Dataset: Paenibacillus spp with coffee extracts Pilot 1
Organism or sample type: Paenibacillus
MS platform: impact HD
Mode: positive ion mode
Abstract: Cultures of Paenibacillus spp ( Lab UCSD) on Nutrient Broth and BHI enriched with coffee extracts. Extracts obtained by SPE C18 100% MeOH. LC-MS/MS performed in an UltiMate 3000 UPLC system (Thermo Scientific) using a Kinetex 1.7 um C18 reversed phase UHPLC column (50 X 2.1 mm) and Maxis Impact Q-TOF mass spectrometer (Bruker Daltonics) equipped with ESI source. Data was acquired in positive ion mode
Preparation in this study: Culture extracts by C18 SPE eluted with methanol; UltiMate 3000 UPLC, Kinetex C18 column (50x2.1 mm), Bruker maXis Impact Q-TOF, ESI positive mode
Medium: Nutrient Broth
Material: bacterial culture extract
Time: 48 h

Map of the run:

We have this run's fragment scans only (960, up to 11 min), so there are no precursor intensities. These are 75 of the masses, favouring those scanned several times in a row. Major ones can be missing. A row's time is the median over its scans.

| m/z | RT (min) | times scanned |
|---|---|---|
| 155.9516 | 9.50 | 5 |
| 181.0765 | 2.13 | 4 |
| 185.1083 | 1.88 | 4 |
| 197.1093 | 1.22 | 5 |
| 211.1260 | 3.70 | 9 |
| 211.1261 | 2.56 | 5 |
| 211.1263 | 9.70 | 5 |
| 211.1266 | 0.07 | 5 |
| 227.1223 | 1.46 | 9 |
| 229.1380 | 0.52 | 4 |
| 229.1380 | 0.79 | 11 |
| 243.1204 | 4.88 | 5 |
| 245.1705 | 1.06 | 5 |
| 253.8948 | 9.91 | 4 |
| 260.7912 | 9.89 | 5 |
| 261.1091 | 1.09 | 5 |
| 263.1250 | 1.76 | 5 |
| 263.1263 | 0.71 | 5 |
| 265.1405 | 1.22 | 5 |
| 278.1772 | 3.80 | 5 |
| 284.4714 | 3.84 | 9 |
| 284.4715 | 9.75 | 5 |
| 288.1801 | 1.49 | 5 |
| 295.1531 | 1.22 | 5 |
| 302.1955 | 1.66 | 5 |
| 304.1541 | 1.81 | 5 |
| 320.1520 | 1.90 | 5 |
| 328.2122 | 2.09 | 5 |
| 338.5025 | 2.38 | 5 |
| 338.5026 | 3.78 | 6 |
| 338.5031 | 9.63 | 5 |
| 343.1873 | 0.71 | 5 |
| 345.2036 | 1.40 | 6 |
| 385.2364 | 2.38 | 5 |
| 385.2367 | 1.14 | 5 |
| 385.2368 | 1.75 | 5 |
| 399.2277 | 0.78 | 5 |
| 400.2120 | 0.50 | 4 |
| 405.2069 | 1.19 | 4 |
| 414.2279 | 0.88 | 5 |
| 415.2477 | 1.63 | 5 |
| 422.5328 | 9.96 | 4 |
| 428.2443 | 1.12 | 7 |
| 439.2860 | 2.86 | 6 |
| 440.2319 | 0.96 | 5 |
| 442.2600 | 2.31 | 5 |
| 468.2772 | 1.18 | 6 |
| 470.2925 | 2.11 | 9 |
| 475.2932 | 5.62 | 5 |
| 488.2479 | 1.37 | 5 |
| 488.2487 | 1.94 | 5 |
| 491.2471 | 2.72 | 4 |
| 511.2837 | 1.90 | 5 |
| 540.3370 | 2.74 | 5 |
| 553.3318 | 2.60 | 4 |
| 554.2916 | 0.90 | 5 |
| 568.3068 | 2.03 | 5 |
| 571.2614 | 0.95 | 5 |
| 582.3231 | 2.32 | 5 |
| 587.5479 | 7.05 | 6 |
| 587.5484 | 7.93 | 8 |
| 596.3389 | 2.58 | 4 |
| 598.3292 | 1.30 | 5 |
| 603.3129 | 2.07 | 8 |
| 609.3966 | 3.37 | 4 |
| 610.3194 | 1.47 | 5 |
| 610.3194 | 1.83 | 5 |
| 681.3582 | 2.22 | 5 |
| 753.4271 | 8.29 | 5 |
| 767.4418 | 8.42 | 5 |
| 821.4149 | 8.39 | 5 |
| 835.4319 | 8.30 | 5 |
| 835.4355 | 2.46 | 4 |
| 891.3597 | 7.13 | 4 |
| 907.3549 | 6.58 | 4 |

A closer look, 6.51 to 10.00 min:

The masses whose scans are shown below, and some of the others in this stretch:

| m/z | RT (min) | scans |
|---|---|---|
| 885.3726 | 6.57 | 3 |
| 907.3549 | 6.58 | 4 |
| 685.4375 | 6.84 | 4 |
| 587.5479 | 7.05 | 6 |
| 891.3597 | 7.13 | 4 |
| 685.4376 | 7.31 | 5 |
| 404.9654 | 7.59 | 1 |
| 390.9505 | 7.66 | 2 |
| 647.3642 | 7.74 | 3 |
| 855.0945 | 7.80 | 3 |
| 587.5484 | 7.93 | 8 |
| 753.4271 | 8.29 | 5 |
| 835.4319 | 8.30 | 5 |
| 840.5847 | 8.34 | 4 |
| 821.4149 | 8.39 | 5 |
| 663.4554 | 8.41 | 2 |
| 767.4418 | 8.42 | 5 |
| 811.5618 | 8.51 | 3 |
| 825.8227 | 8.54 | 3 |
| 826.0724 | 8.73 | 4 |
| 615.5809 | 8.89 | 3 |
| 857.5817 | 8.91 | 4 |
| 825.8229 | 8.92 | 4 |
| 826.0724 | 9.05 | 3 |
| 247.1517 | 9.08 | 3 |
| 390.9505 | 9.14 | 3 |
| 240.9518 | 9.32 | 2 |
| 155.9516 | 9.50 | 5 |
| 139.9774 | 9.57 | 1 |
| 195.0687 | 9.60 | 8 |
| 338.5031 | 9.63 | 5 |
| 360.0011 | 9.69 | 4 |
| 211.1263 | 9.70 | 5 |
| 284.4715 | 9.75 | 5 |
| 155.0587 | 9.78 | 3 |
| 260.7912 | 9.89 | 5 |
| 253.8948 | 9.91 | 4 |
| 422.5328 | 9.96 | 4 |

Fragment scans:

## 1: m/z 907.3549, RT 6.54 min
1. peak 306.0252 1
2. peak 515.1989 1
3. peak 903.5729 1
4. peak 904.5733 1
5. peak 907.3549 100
Tentative composition C42H60NaO20+. A better scan would help confirm this.

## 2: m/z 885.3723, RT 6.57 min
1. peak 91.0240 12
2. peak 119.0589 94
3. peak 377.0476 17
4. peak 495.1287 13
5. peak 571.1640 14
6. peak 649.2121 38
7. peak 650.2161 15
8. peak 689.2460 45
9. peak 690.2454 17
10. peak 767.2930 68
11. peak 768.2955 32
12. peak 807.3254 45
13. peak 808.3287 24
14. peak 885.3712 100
Tentative composition C42H61O20+. Another ion of the same compound would help confirm this.

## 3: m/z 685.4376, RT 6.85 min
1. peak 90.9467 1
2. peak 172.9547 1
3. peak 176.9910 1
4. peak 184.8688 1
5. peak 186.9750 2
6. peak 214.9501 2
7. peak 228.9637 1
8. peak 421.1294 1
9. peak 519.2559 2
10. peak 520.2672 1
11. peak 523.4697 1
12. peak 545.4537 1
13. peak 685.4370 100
Tentative composition C42H63NaO4P+. Another ion of the same compound would help confirm this.

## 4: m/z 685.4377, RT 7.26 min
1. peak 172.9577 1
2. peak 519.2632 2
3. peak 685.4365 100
[M+Na]+ of C42H63O4P; best candidate, uncertain: Tris(2,4-di-tert-butylphenyl)phosphate, CC(C)(C)c1ccc(OP(=O)(Oc2ccc(C(C)(C)C)cc2C(C)(C)C)Oc2ccc(C(C)(C)C)cc2C(C)(C)C)c(C(C)(C)C)c1. Another ion of the same compound would help confirm this.

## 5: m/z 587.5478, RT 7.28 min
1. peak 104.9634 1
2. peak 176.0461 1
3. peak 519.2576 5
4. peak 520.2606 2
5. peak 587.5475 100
Reads as inorganic or metal-containing ion. A better scan would help confirm this.

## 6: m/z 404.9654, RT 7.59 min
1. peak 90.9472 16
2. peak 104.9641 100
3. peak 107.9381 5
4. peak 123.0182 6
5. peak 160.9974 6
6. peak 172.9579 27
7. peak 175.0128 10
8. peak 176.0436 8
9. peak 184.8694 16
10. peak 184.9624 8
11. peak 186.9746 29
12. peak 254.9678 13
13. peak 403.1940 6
Reads as inorganic or metal-containing ion.

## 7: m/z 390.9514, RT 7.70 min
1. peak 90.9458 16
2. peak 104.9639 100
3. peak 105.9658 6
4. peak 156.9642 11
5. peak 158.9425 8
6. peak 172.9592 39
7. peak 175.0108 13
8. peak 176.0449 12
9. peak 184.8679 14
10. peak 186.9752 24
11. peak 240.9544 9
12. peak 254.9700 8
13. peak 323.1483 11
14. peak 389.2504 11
Reads as inorganic or metal-containing ion.

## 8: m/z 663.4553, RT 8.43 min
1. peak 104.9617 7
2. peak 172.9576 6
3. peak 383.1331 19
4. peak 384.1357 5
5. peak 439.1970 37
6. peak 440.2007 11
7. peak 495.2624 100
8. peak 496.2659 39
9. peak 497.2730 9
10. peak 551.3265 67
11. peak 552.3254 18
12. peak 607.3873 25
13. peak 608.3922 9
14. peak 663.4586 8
Tentative composition C42H64O4P+. The call may need more than this one scan.

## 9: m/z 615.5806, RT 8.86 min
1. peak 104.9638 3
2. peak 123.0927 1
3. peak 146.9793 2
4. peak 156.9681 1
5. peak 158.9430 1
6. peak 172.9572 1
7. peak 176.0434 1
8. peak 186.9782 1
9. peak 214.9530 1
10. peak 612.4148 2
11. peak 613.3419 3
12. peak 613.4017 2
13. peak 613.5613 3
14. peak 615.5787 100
Reads as inorganic or metal-containing ion. A better scan would help confirm this.

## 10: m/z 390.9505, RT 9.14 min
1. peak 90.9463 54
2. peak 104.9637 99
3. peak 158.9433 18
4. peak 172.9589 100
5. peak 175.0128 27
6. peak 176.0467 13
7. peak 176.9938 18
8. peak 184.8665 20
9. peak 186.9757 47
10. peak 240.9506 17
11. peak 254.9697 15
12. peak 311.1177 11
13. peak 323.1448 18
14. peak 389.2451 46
Reads as inorganic or metal-containing ion.

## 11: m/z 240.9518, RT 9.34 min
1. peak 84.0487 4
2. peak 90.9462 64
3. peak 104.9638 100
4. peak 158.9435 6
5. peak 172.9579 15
Reads as inorganic or metal-containing ion.

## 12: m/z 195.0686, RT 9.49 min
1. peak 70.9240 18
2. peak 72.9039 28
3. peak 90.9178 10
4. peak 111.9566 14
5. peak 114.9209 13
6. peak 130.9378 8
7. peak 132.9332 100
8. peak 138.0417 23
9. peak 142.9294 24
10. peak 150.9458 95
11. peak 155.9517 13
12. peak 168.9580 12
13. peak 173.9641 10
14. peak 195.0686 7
Reads as inorganic or metal-containing ion.

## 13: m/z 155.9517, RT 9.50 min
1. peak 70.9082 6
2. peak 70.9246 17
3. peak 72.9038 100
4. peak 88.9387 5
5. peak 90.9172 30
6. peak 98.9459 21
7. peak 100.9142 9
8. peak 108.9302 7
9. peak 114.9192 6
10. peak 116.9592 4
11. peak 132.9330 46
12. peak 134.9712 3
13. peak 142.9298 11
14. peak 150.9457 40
Reads as inorganic or metal-containing ion.

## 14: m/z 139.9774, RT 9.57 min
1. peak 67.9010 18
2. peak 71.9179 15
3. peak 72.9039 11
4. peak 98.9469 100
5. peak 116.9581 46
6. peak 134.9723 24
Reads as inorganic or metal-containing ion.

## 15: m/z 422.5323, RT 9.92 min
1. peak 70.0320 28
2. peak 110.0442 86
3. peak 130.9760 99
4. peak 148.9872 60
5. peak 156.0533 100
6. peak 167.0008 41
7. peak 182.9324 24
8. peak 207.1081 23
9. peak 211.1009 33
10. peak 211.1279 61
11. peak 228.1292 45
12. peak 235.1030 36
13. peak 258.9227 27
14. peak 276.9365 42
Reads as inorganic or metal-containing ion. A better scan would help confirm this.

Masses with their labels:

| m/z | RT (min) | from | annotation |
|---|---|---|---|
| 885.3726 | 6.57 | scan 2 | tentatively C42H61O20+ |
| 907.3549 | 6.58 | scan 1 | tentatively C42H60NaO20+ |
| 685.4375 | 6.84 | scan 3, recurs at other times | tentatively C42H63NaO4P+ (perhaps background, or a peak's tail) |
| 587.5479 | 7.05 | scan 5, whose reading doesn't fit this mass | no label |
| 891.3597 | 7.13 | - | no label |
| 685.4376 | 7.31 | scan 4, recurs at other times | tentatively Tris(2,4-di-tert-butylphenyl)phosphate, C42H63O4P [M+Na]+, usually a lab contaminant (perhaps background, or a peak's tail) |
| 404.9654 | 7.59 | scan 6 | probably an inorganic or metal-containing ion |
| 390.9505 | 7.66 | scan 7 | probably an inorganic or metal-containing ion |
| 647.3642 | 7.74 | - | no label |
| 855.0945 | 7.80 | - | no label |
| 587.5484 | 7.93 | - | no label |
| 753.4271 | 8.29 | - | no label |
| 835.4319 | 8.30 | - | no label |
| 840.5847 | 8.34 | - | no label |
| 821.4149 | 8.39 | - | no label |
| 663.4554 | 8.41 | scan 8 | tentatively C42H64O4P+ |
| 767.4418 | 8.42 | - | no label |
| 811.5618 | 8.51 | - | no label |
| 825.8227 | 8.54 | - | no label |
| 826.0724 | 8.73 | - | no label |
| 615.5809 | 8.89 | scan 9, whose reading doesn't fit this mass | no label |
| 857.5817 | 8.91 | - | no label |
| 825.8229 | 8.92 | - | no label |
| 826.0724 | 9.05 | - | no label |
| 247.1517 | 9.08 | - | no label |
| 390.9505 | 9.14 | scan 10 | probably an inorganic or metal-containing ion |
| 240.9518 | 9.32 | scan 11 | probably an inorganic or metal-containing ion |
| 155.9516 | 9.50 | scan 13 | probably an inorganic or metal-containing ion |
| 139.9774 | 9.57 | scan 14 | probably an inorganic or metal-containing ion |
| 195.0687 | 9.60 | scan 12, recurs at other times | probably an inorganic or metal-containing ion (perhaps background, or a peak's tail) |
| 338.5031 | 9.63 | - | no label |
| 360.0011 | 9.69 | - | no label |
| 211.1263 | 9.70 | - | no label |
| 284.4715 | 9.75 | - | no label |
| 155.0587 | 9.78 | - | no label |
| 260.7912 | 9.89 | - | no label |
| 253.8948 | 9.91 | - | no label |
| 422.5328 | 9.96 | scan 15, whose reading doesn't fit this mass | no label |